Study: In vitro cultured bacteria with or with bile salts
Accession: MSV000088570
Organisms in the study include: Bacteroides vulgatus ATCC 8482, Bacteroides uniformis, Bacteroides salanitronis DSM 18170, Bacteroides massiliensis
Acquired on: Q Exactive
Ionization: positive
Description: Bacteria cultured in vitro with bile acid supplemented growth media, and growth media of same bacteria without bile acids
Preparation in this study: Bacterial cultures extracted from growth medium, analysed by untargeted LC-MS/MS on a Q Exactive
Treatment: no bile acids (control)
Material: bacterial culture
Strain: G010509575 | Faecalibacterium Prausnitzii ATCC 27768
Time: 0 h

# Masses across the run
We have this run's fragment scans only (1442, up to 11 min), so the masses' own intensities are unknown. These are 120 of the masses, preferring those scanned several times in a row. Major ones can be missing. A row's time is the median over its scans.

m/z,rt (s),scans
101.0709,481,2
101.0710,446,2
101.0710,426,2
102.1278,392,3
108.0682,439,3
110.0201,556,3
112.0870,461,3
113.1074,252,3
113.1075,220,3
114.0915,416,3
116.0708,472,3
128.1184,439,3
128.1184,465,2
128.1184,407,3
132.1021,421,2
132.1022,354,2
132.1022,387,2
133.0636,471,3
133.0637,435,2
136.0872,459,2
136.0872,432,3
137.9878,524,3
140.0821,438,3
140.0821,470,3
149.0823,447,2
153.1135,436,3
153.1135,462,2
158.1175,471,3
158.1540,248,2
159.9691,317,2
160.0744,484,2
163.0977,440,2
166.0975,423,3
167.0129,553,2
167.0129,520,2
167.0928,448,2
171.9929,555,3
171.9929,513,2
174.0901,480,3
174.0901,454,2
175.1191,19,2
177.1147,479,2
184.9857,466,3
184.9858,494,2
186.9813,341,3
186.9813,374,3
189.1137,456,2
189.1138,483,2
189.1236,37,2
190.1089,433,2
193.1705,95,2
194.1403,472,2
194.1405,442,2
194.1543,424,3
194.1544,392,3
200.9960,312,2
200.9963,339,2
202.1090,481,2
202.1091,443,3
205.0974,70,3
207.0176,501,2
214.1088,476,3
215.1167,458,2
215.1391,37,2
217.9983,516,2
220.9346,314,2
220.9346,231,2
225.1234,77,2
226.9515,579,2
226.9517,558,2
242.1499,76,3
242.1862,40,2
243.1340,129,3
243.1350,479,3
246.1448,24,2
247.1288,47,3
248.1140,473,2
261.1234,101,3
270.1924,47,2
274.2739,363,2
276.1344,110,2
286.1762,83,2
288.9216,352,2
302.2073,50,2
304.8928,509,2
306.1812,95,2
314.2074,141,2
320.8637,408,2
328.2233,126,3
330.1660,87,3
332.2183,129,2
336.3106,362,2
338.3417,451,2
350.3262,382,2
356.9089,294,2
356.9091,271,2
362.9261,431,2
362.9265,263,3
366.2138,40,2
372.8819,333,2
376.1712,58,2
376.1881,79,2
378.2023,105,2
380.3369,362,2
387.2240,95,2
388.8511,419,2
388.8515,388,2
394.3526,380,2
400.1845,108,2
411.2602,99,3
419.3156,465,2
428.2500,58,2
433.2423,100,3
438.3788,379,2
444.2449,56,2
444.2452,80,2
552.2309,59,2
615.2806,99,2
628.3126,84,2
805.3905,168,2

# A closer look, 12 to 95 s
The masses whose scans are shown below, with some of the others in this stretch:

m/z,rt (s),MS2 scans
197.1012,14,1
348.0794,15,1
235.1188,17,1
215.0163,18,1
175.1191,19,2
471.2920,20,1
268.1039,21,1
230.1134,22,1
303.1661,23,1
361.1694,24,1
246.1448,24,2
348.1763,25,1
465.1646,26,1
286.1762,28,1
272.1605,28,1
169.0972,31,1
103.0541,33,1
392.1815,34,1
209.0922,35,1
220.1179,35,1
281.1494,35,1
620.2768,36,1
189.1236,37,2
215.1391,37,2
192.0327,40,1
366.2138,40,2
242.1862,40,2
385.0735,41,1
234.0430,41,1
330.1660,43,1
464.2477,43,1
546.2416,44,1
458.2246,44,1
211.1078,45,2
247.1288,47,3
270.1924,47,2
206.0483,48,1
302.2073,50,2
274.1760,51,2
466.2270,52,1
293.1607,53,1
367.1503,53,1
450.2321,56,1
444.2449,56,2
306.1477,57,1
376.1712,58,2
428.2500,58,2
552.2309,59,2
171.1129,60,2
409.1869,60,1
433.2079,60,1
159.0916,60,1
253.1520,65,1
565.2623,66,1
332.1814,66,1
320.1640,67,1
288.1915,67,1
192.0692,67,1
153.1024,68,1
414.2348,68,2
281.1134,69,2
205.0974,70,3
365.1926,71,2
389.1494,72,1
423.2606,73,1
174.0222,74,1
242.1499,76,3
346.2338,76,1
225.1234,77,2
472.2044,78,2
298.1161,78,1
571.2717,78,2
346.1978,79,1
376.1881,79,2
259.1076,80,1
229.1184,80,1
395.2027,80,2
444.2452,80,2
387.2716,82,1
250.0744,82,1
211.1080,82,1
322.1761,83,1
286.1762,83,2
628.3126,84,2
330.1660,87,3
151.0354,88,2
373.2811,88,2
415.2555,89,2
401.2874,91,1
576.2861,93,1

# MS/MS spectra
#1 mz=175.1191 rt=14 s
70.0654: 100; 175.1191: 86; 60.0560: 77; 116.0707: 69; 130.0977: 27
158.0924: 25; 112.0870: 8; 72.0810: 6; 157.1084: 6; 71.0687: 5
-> C6H14N4O2, seen as [M+H]+. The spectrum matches Arginine, N=C(N)NCCCC(N)C(=O)O (MSI level 2).
Peaks:
175.1191 = C6H15N4O2+ (precursor)
158.0924 = C6H12N3O2+
157.1084 = C6H13N4O+
130.0977 = C5H12N3O+
116.0707 = C5H10NO2+
112.0870 = C5H10N3+
72.0810 = C4H10N+
70.0654 = C4H8N+

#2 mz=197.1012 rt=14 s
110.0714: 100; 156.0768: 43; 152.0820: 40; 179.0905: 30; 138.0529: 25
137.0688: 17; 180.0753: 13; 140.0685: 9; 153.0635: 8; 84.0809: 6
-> Appears at about the same time as scan 1, and the two masses fit one molecule, C6H14N4O2, as [M+H]+ there and [M+Na]+ here. So this ion is probably C6H14N4NaO2+.
Possible structures for C6H14N4O2 [M+Na]+ (probability):
Arginine, NC(N)=NCCCC(N)C(=O)O 0.18
none of these 0.82
Peaks:
180.0753 = C6H11N3NaO2+
179.0905 = C6H12N4NaO+
156.0768 = C6H10N3O2+
153.0635 = C5H10N2NaO2+
140.0685 = C5H11NNaO2+
138.0529 = C5H9NNaO2+
137.0688 = C5H10N2NaO+
110.0714 = C5H8N3+
84.0809 = C5H10N+

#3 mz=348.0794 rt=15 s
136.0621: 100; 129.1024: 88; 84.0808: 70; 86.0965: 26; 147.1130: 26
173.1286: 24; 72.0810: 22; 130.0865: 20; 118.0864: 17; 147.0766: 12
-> Candidate ion formulas, none certain: C11H18N5O4S2+, score 0.11; C10H14N5O9+, score 0.10. Fragments with one fitting formula: 147.1130 C6H15N2O2+, 147.0766 C5H11N2O3+, 136.0621 C5H6N5+, 130.0865 C6H12NO2+, 129.1024 C6H13N2O+, 118.0864 C5H12NO2+, 86.0965 C5H12N+, 84.0808 C5H10N+, 72.0810 C4H10N+. Possible markers: 136.0621 (protonated adenine), 86.0965 (leucine or isoleucine immonium), 84.0808 (lysine or pipecolate immonium).

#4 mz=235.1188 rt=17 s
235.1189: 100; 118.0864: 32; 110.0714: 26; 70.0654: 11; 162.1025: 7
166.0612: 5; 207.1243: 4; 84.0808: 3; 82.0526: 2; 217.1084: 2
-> Ion formula C11H15N4O2+; adduct and structure open. (p = 1.00).
Peaks:
235.1189 = C11H15N4O2+ (precursor)
217.1084 = C11H13N4O+
207.1243 = C10H15N4O+
166.0612 = C7H8N3O2+
162.1025 = C9H12N3+
118.0864 = C5H12NO2+
110.0714 = C5H8N3+
84.0808 = C5H10N+
70.0654 = C4H8N+

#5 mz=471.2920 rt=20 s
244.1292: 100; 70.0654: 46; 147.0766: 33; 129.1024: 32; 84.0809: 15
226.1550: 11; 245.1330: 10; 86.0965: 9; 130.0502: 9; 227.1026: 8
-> Ion formula C21H39N6O6+; adduct and structure open. (p = 1.00).
Peaks:
244.1292 = C10H18N3O4+
227.1026 = C10H15N2O4+
226.1550 = C11H20N3O2+
147.0766 = C5H11N2O3+
130.0502 = C5H8NO3+
129.1024 = C6H13N2O+
86.0965 = C5H12N+
84.0809 = C5H10N+
70.0654 = C4H8N+

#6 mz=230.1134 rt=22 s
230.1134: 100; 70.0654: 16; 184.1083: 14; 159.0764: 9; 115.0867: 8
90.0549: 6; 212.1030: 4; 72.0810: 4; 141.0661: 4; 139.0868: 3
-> Likely formula C9H15N3O4 ([M+H]+, ion C9H16N3O4+). (p = 0.75).
Peaks:
230.1134 = C9H16N3O4+ (precursor)
212.1030 = C9H14N3O3+
184.1083 = C8H14N3O2+
159.0764 = C6H11N2O3+
141.0661 = C6H9N2O2+
139.0868 = C7H11N2O+
115.0867 = C5H11N2O+
90.0549 = C3H8NO2+
72.0810 = C4H10N+
70.0654 = C4H8N+

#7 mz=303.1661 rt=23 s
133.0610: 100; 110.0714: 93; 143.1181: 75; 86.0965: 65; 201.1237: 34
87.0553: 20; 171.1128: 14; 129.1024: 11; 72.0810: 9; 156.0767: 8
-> Likely formula C12H22N4O5 ([M+H]+, ion C12H23N4O5+). (p = 0.97).
Peaks:
201.1237 = C9H17N2O3+
171.1128 = C8H15N2O2+
156.0767 = C6H10N3O2+
143.1181 = C7H15N2O+
133.0610 = C4H9N2O3+
129.1024 = C6H13N2O+
110.0714 = C5H8N3+
87.0553 = C3H7N2O+
86.0965 = C5H12N+
72.0810 = C4H10N+

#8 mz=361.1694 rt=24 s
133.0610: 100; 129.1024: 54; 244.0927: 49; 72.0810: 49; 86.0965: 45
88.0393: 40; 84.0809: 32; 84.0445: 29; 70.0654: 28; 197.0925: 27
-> Candidate ion formulas, none certain: C12H26N4NaO7+, score 0.30. Fragments with one fitting formula: 129.1024 C6H13N2O+, 88.0393 C3H6NO2+, 86.0965 C5H12N+, 84.0809 C5H10N+, 84.0445 C4H6NO+, 72.0810 C4H10N+, 70.0654 C4H8N+. Possible markers: 84.0809 (lysine or pipecolate immonium), 84.0445 (glutamate or glutamine fragment), 70.0654 (proline immonium).

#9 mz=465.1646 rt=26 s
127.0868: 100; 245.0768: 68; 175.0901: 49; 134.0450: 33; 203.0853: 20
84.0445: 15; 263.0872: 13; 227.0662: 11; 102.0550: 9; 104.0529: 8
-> Likely formula C17H28N4O9S ([M+H]+, ion C17H29N4O9S+). (p = 0.97).
Possible structures for C17H28N4O9S [M+H]+ (probability):
CSCCC(NC(=O)C(C)N)C(=O)NC(CCC(=O)O)C(=O)NC(CC(=O)O)C(=O)O (in silico) 0.18
none of these 0.82
Peaks:
263.0872 = C9H15N2O7+
245.0768 = C9H13N2O6+
227.0662 = C9H11N2O5+
175.0901 = C7H15N2OS+
134.0450 = C4H8NO4+
127.0868 = C6H11N2O+
104.0529 = C4H10NS+
102.0550 = C4H8NO2+
84.0445 = C4H6NO+

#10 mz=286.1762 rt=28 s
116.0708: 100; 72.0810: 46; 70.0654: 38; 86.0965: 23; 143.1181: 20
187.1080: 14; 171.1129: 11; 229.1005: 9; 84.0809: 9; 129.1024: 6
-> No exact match. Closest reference: Leucylproline, CC(C)CC(N)C(=O)N1CCCC1C(=O)O ([M+H]+ 229.1547), shifted by +57.0215 (+C2H3NO). So [M+H]+ of C13H23N3O4. The formula is firmer than the structure.
Peaks:
187.1080 = C8H15N2O3+
143.1181 = C7H15N2O+
129.1024 = C6H13N2O+
116.0708 = C5H10NO2+
86.0965 = C5H12N+
84.0809 = C5H10N+
72.0810 = C4H10N+
70.0654 = C4H8N+

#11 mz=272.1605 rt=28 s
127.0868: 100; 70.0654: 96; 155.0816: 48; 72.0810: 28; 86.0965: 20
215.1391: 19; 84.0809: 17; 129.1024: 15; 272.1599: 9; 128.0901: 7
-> Likely formula C12H21N3O4 ([M+H]+, ion C12H22N3O4+). (p = 0.97).
Possible structures for C12H21N3O4 [M+H]+ (probability):
Gly-Pro-Val, CC(C)C(NC(=O)C1CCCN1C(=O)CN)C(=O)O 0.14
none of these 0.86
Peaks:
272.1599 = C12H22N3O4+ (precursor)
215.1391 = C10H19N2O3+
155.0816 = C7H11N2O2+
129.1024 = C6H13N2O+
127.0868 = C6H11N2O+
86.0965 = C5H12N+
84.0809 = C5H10N+
72.0810 = C4H10N+
70.0654 = C4H8N+

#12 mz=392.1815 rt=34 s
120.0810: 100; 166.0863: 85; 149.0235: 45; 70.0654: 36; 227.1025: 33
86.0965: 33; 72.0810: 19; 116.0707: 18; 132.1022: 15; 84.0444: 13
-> Likely formula C19H25N3O6 ([M+H]+, ion C19H26N3O6+). (p = 0.99).
Possible structures for C19H25N3O6 [M+H]+ (probability):
Glu-Phe-Pro, NC(CCC(=O)O)C(=O)NC(Cc1ccccc1)C(=O)N1CCCC1C(=O)O 0.10
none of these 0.90
Peaks:
227.1025 = C10H15N2O4+
166.0863 = C9H12NO2+
149.0235 = C8H5O3+
132.1022 = C6H14NO2+
120.0810 = C8H10N+
116.0707 = C5H10NO2+
86.0965 = C5H12N+
84.0444 = C4H6NO+
72.0810 = C4H10N+
70.0654 = C4H8N+

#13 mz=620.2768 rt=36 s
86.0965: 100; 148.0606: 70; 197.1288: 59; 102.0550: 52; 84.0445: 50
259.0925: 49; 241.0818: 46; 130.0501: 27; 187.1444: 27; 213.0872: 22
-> Likely formula C25H41N5O13 ([M+H]+, ion C25H42N5O13+). (p = 0.99). Likely class: Polypeptides.
Possible structures for C25H41N5O13 [M+H]+ (probability):
CC(C)CC(N)C(=O)NC(C(=O)NC(CCC(=O)O)C(=O)NC(CCC(=O)O)C(=O)NC(CCC(=O)O)C(=O)O)C(C)O (in silico) 0.09
CCC(C)C(N)C(=O)NC(C(=O)NC(CCC(=O)O)C(=O)NC(CCC(=O)O)C(=O)NC(CCC(=O)O)C(=O)O)C(C)O (in silico) 0.04
none of these 0.87
Peaks:
259.0925 = C10H15N2O6+
241.0818 = C10H13N2O5+
213.0872 = C9H13N2O4+
197.1288 = C10H17N2O2+
187.1444 = C9H19N2O2+
148.0606 = C5H10NO4+
130.0501 = C5H8NO3+
102.0550 = C4H8NO2+
86.0965 = C5H12N+
84.0445 = C4H6NO+

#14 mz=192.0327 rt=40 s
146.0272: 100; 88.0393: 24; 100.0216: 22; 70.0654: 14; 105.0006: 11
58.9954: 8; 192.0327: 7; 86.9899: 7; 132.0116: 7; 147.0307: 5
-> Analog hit: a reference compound | CC(NC(CS)C(=O)O)C(=O)O | [M+H]+ | delta -2.0157 | -H2. Formula C6H9NO4S, [M+H]+. Suggests two fewer hydrogens (one more ring or double bond). The scaffold is a hypothesis.
Peaks:
192.0327 = C6H10NO4S+ (precursor)
146.0272 = C5H8NO2S+
105.0006 = C3H5O2S+
100.0216 = C4H6NS+
88.0393 = C3H6NO2+
86.9899 = C3H3OS+
58.9954 = C2H3S+

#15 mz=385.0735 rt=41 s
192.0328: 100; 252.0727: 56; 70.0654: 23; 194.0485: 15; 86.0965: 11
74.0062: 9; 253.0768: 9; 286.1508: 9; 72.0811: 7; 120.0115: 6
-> Likely formula C12H20N2O8S2 ([M+H]+, ion C12H21N2O8S2+). (p = 0.89).
Possible structures for C12H20N2O8S2 [M+H]+ (probability):
CC(O)C(=O)NC(CSSCC(NC(=O)C(C)O)C(=O)O)C(=O)O (in silico) 0.15
none of these 0.85
Peaks:
252.0727 = C9H18NO3S2+
194.0485 = C6H12NO4S+
192.0328 = C6H10NO4S+
120.0115 = C3H6NO2S+
86.0965 = C5H12N+
74.0062 = C2H4NS+
72.0811 = C4H10N+
70.0654 = C4H8N+

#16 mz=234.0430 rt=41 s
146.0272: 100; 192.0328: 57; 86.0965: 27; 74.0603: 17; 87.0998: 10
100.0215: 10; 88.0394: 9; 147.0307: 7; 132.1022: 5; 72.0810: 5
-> Likely formula C8H11NO5S ([M+H]+, ion C8H12NO5S+). (p = 0.96). Likely class: Carboxylic acids and derivatives.
Possible structures for C8H11NO5S [M+H]+ (probability):
3-acetyl-2-methyl-1,3-thiazolidine-2,4-dicarboxylic acid, CC(=O)N1C(C(=O)O)CSC1(C)C(=O)O 0.50
COC(=O)C1CSC(C(=O)O)N1C(C)=O 0.04
2-acetamido-3-[(E)-2-carboxyethenyl]sulfanylpropanoic acid, CC(=O)NC(CSC=CC(=O)O)C(=O)O 0.03
3-acetylsulfanyl-2-(2-oxopropanoylamino)propanoic acid, CC(=O)SCC(NC(=O)C(C)=O)C(=O)O 0.03
none of these 0.40
Peaks:
192.0328 = C6H10NO4S+
146.0272 = C5H8NO2S+
100.0215 = C4H6NS+
88.0394 = C3H6NO2+
86.0965 = C5H12N+
74.0603 = C3H8NO+
72.0810 = C4H10N+

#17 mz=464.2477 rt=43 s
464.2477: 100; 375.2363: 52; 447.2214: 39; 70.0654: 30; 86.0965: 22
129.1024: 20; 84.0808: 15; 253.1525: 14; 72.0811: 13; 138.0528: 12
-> Likely formula C20H35N5O6 ([M+Na]+, ion C20H35N5NaO6+). (p = 0.97).
Peaks:
464.2477 = C20H35N5NaO6+ (precursor)
447.2214 = C20H32N4NaO6+
375.2363 = C18H32N4NaO3+
253.1525 = C11H22N2NaO3+
138.0528 = C5H9NNaO2+
129.1024 = C6H13N2O+
86.0965 = C5H12N+
84.0808 = C5H10N+
72.0811 = C4H10N+
70.0654 = C4H8N+

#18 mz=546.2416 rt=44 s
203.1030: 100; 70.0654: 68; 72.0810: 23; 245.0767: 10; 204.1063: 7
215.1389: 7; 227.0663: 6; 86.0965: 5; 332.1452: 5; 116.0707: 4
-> Likely formula C22H35N5O11 ([M+H]+, ion C22H36N5O11+). (p = 0.99).
Possible structures for C22H35N5O11 [M+H]+ (probability):
CC(C)C(NC(=O)C(CCC(=O)O)NC(=O)C(N)CC(=O)O)C(=O)N1CCCC1C(=O)NC(CO)C(=O)O (in silico) 0.13
none of these 0.87
Peaks:
332.1452 = C13H22N3O7+
245.0767 = C9H13N2O6+
227.0663 = C9H11N2O5+
215.1389 = C10H19N2O3+
203.1030 = C8H15N2O4+
116.0707 = C5H10NO2+
86.0965 = C5H12N+
72.0810 = C4H10N+
70.0654 = C4H8N+

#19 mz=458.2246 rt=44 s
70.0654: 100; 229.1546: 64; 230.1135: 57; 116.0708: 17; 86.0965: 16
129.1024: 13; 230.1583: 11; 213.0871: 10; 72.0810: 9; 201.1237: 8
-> Ion formula C19H32N5O8+; adduct and structure open. (p = 1.00).
Peaks:
230.1135 = C9H16N3O4+
229.1546 = C11H21N2O3+
213.0871 = C9H13N2O4+
201.1237 = C9H17N2O3+
129.1024 = C6H13N2O+
116.0708 = C5H10NO2+
86.0965 = C5H12N+
72.0810 = C4H10N+
70.0654 = C4H8N+

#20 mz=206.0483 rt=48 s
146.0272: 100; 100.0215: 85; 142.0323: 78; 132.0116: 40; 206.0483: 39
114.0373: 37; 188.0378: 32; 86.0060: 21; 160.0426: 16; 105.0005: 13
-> Likely formula C7H11NO4S ([M+H]+, ion C7H12NO4S+). (p = 0.84).
Possible structures for C7H11NO4S [M+H]+ (probability):
CC(C(=O)O)C1NC(C(=O)O)CS1 (in silico) 0.09
CC(=O)C(O)C1NC(C(=O)O)CS1 (in silico) 0.06
none of these 0.85
Peaks:
206.0483 = C7H12NO4S+ (precursor)
188.0378 = C7H10NO3S+
160.0426 = C6H10NO2S+
146.0272 = C5H8NO2S+
142.0323 = C6H8NOS+
132.0116 = C4H6NO2S+
114.0373 = C5H8NS+
105.0005 = C3H5O2S+
100.0215 = C4H6NS+
86.0060 = C3H4NS+

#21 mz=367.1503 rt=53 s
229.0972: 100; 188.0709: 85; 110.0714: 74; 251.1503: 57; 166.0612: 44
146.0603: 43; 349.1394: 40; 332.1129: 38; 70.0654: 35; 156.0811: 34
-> Likely formula C17H22N2O7 ([M+H]+, ion C17H23N2O7+). (p = 0.96).
Possible structures for C17H22N2O7 [M+H]+ (probability):
1-beta-D-Glucopyranosyl-L-tryptophan, NC(Cc1cn(C2OC(CO)C(O)C(O)C2O)c2ccccc12)C(=O)O 0.09
Tryptophan 2-C-mannoside, NC(Cc1c(C2OC(CO)C(O)C(O)C2O)[nH]c2ccccc12)C(=O)O 0.06
none of these 0.85
Peaks:
349.1394 = C17H21N2O6+
332.1129 = C17H18NO6+
229.0972 = C13H13N2O2+
188.0709 = C11H10NO2+
156.0811 = C11H10N+
146.0603 = C9H8NO+
70.0654 = C4H8N+

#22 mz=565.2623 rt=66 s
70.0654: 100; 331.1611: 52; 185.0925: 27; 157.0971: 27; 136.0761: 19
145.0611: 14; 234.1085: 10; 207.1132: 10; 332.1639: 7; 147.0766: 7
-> Likely formula C25H36N6O9 ([M+H]+, ion C25H37N6O9+). (p = 0.98).
Possible structures for C25H36N6O9 [M+H]+ (probability):
CC(N)C(=O)NC(Cc1ccc(O)cc1)C(=O)N1CCCC1C(=O)NC(CO)C(=O)NCC(=O)NC(C)C(=O)O (in silico) 0.17
none of these 0.83
Peaks:
331.1611 = C13H23N4O6+
234.1085 = C8H16N3O5+
207.1132 = C11H15N2O2+
185.0925 = C8H13N2O3+
157.0971 = C7H13N2O2+
147.0766 = C5H11N2O3+
145.0611 = C5H9N2O3+
136.0761 = C8H10NO+
70.0654 = C4H8N+

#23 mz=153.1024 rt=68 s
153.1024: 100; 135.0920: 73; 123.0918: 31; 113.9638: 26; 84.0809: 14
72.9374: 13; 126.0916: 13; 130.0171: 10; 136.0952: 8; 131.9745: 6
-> Ion formula C8H13N2O+; adduct and structure open. (p = 0.93).
Peaks:
153.1024 = C8H13N2O+ (precursor)
135.0920 = C8H11N2+
126.0916 = C7H12NO+
123.0918 = C7H11N2+
84.0809 = C5H10N+

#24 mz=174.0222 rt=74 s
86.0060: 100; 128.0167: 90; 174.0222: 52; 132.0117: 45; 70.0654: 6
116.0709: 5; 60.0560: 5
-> Likely formula C6H7NO3S ([M+H]+, ion C6H8NO3S+). (p = 0.77).
Possible structures for C6H7NO3S [M+H]+ (probability):
CC(=O)C1=NC(C(=O)O)CS1 (in silico) 0.21
7-oxo-4-thia-1-azabicyclo[3.2.0]heptane-2-carboxylic acid, O=C(O)C1CSC2CC(=O)N21 0.07
none of these 0.72
Peaks:
174.0222 = C6H8NO3S+ (precursor)
132.0117 = C4H6NO2S+
128.0167 = C5H6NOS+
86.0060 = C3H4NS+
70.0654 = C4H8N+

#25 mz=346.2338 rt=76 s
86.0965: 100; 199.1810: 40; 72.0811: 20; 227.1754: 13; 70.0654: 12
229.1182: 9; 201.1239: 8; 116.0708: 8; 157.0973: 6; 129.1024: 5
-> [M+H]+ of C16H31N3O5; a weak lead is Leu-Leu-Thr, CC(C)CC(N)C(=O)NC(CC(C)C)C(=O)NC(C(=O)O)C(C)O or something close to it. (p = 0.50).
Peaks:
229.1182 = C10H17N2O4+
227.1754 = C12H23N2O2+
201.1239 = C9H17N2O3+
199.1810 = C11H23N2O+
157.0973 = C7H13N2O2+
129.1024 = C6H13N2O+
116.0708 = C5H10NO2+
86.0965 = C5H12N+
72.0811 = C4H10N+
70.0654 = C4H8N+

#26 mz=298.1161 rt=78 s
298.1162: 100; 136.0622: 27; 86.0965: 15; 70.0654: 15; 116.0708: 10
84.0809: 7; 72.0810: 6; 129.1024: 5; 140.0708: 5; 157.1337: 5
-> Ion formula C14H17N3NaO3+; adduct and structure open. (p = 0.98). Likely class: Carboxylic acids and derivatives. This ion alone may not settle the call.
Peaks:
298.1162 = C14H17N3NaO3+ (precursor)
140.0708 = C7H10NO2+
129.1024 = C6H13N2O+
116.0708 = C5H10NO2+
86.0965 = C5H12N+
84.0809 = C5H10N+
72.0810 = C4H10N+
70.0654 = C4H8N+

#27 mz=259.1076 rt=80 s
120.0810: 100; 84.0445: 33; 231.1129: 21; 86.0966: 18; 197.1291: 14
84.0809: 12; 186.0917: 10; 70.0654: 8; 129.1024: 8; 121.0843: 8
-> Ion formula C14H15N2O3+; adduct and structure open. (p = 0.99).
Possible structures for C14H16N2O4 [M+H-H2O]+ (probability):
3-(5-benzyl-3,6-dioxopiperazin-2-yl)propanoic acid, O=C(O)CCC1NC(=O)C(Cc2ccccc2)NC1=O 0.41
none of these 0.59
Peaks:
231.1129 = C13H15N2O2+
186.0917 = C12H12NO+
120.0810 = C8H10N+
84.0809 = C5H10N+
84.0445 = C4H6NO+
70.0654 = C4H8N+

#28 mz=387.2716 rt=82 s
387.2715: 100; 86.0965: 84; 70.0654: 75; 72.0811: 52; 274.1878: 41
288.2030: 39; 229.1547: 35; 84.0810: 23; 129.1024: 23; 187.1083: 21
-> Likely formula C17H34N6O4 ([M+H]+, ion C17H35N6O4+). (p = 0.94).
Possible structures for C17H34N6O4 [M+H]+ (probability):
Val-Arg-Ile, CCC(C)C(NC(=O)C(CCCN=C(N)N)NC(=O)C(N)C(C)C)C(=O)O 0.11
Val-Arg-Leu, CC(C)CC(NC(=O)C(CCCN=C(N)N)NC(=O)C(N)C(C)C)C(=O)O 0.06
none of these 0.83
Peaks:
387.2715 = C17H35N6O4+ (precursor)
288.2030 = C12H26N5O3+
274.1878 = C11H24N5O3+
229.1547 = C11H21N2O3+
187.1083 = C8H15N2O3+
129.1024 = C6H13N2O+
86.0965 = C5H12N+
84.0810 = C5H10N+
72.0811 = C4H10N+
70.0654 = C4H8N+

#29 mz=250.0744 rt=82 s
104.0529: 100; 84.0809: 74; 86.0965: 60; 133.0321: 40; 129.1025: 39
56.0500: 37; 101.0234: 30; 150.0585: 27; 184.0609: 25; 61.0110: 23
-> [M+H]+ of C9H15NO5S, probably N-succinyl methionine, CSCCC(NC(=O)CCC(=O)O)C(=O)O. (p = 0.71).
Possible structures for C9H15NO5S [M+H]+ (probability):
N-succinyl methionine, CSCCC(NC(=O)CCC(=O)O)C(=O)O 0.71
none of these 0.29
Peaks:
184.0609 = C8H10NO4+
150.0585 = C5H12NO2S+
133.0321 = C5H9O2S+
104.0529 = C4H10NS+
101.0234 = C4H5O3+
86.0965 = C5H12N+
84.0809 = C5H10N+
61.0110 = C2H5S+
56.0500 = C3H6N+

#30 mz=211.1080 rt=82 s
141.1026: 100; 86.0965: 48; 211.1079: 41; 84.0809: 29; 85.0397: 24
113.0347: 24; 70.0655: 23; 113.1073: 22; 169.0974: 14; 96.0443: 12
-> Best ion formula, uncertain: C10H15N2O3+. Possibly formed in the source. (p = 0.51).
Peaks:
211.1079 = C10H15N2O3+ (precursor)
169.0974 = C8H13N2O2+
141.1026 = C7H13N2O+
113.1073 = C6H13N2+
113.0347 = C4H5N2O2+
96.0443 = C5H6NO+
86.0965 = C5H12N+
85.0397 = C3H5N2O+
84.0809 = C5H10N+
70.0655 = C4H8N+

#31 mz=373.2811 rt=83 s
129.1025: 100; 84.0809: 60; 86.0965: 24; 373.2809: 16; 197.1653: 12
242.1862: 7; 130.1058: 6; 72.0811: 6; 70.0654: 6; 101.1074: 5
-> [M+H]+ of C18H36N4O4; a weak lead is Lys-Ile-Leu, CCC(C)C(NC(=O)C(N)CCCCN)C(=O)NC(CC(C)C)C(=O)O or something close to it. (p = 0.52). Likely class: Polypeptides.
Peaks:
373.2809 = C18H37N4O4+ (precursor)
242.1862 = C12H24N3O2+
197.1653 = C11H21N2O+
129.1025 = C6H13N2O+
101.1074 = C5H13N2+
86.0965 = C5H12N+
84.0809 = C5H10N+
72.0811 = C4H10N+
70.0654 = C4H8N+

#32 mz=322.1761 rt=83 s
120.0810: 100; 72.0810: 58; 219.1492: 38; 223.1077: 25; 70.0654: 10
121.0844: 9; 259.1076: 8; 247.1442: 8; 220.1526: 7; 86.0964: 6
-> [M+H]+ of C16H23N3O4; probably Val-Phe-Gly, CC(C)C(N)C(=O)NC(Cc1ccccc1)C(=O)NCC(=O)O or a near isomer. (p = 0.72).
Peaks:
259.1076 = C14H15N2O3+
247.1442 = C14H19N2O2+
223.1077 = C11H15N2O3+
219.1492 = C13H19N2O+
120.0810 = C8H10N+
86.0964 = C5H12N+
72.0810 = C4H10N+
70.0654 = C4H8N+

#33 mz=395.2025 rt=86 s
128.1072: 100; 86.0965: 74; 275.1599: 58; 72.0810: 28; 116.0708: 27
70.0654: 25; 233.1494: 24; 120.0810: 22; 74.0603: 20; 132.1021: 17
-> Best ion formula, uncertain: C16H31N2O9+. (p = 0.64).
Peaks:
275.1599 = C12H23N2O5+
233.1494 = C10H21N2O4+
132.1021 = C6H14NO2+
128.1072 = C7H14NO+
120.0810 = C8H10N+
116.0708 = C5H10NO2+
86.0965 = C5H12N+
74.0603 = C3H8NO+
72.0810 = C4H10N+
70.0654 = C4H8N+

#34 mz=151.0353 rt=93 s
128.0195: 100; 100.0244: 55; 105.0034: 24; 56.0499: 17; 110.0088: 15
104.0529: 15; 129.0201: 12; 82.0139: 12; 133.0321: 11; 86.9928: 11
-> Probably not a sample metabolite as such: magnesium adduct ion, MgC5H7N2O2+. A better scan would help confirm this. (p = 0.77)

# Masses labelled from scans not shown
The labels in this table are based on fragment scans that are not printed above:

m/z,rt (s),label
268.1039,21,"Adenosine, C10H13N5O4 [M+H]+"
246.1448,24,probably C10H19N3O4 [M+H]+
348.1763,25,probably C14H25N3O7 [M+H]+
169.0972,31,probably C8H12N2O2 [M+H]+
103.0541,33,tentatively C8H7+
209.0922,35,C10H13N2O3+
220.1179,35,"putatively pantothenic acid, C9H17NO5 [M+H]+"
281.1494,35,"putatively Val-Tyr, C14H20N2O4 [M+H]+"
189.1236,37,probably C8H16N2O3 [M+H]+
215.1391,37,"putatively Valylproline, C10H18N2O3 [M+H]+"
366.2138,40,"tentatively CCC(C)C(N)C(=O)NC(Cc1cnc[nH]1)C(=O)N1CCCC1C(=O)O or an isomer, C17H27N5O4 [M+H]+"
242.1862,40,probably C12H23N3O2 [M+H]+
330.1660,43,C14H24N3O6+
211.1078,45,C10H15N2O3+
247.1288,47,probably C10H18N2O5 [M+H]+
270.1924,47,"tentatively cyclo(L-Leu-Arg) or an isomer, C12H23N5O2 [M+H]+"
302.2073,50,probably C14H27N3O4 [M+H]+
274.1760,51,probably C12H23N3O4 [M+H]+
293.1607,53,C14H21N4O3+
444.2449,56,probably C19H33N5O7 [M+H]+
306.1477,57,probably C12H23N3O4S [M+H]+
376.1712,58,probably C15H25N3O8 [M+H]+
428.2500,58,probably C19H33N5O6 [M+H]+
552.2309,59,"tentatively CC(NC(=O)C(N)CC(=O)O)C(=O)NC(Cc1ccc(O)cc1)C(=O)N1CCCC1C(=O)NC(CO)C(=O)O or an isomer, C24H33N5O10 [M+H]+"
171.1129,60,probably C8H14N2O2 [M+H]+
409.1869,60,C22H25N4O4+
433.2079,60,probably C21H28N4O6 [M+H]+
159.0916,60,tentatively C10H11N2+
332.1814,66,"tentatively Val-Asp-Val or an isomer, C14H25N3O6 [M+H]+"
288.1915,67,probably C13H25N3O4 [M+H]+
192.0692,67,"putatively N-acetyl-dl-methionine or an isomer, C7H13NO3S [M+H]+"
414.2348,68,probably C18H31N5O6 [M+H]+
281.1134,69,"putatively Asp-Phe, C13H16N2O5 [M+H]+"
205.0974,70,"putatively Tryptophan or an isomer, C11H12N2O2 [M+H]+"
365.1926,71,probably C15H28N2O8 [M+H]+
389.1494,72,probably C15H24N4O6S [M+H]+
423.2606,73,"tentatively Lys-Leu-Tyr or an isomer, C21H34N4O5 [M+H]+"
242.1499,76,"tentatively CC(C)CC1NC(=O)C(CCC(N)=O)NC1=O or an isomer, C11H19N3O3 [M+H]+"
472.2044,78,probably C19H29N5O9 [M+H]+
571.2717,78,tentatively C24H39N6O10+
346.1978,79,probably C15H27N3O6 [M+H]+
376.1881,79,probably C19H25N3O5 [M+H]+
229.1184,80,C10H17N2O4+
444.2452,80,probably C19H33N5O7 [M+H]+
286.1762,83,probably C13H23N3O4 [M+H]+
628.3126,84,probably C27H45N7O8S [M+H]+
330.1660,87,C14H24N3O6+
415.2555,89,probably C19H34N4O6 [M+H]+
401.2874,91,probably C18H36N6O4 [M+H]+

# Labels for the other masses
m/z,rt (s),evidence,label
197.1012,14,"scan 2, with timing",probably [M+Na]+ of the molecule that gives 175.1191 (putatively Arginine)
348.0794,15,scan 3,unlabelled
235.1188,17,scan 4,C11H15N4O2+
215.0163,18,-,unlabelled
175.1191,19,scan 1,"putatively Arginine, C6H14N4O2 [M+H]+"
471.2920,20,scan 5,C21H39N6O6+
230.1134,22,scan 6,probably C9H15N3O4 [M+H]+
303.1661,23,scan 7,probably C12H22N4O5 [M+H]+
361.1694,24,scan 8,unlabelled
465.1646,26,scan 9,probably C17H28N4O9S [M+H]+
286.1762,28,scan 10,probably C13H23N3O4 [M+H]+
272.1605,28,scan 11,probably C12H21N3O4 [M+H]+
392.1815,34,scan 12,probably C19H25N3O6 [M+H]+
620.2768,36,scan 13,probably C25H41N5O13 [M+H]+
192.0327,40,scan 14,probably C6H9NO4S [M+H]+
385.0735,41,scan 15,probably C12H20N2O8S2 [M+H]+
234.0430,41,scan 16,probably C8H11NO5S [M+H]+
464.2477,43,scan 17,probably C20H35N5O6 [M+Na]+
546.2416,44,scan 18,probably C22H35N5O11 [M+H]+
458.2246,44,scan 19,C19H32N5O8+
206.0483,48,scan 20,probably C7H11NO4S [M+H]+
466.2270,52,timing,probably [M+Na]+ of the molecule that gives 444.2449 (C19H33N5O7)
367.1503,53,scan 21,probably C17H22N2O7 [M+H]+
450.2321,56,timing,probably [M+Na]+ of the molecule that gives 428.2500 (C19H33N5O6)
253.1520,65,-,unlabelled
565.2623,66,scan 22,probably C25H36N6O9 [M+H]+
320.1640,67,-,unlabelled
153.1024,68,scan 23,C8H13N2O+
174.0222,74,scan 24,probably C6H7NO3S [M+H]+
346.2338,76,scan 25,"tentatively Leu-Leu-Thr or an isomer, C16H31N3O5 [M+H]+"
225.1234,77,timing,probably [M+H-NH3]+ of the molecule that gives 242.1499 (tentatively CC(C)CC1NC(=O)C(CCC(N)=O)NC1=O or an isomer)
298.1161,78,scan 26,probably C14H17N3NaO3+
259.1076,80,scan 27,C14H15N2O3+
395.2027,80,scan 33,tentatively C16H31N2O9+
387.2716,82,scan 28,probably C17H34N6O4 [M+H]+
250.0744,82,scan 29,"likely N-succinyl methionine, C9H15NO5S [M+H]+"
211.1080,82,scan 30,tentatively C10H15N2O3+
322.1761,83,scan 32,"likely Val-Phe-Gly or an isomer, C16H23N3O4 [M+H]+"
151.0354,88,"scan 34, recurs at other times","probably a magnesium adduct ion (perhaps background, or a peak's tail)"
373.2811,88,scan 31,"tentatively Lys-Ile-Leu or an isomer, C18H36N4O4 [M+H]+"
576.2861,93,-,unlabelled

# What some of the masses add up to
- At 19 s, 2 masses probably come from one molecule, putatively Arginine (C6H14N4O2): 175.1191 [M+H]+ and 197.1012 [M+Na]+.
- At 56 s, 2 masses probably come from one molecule, C19H33N5O7: 444.2449 [M+H]+ and 466.2270 [M+Na]+.
- At 58 s, 2 masses probably come from one molecule, C19H33N5O6: 428.2500 [M+H]+ and 450.2321 [M+Na]+.
- At 76 s, 2 masses probably come from one molecule, tentatively CC(C)CC1NC(=O)C(CCC(N)=O)NC1=O or an isomer (C11H19N3O3): 242.1499 [M+H]+ and 225.1234 [M+H-NH3]+.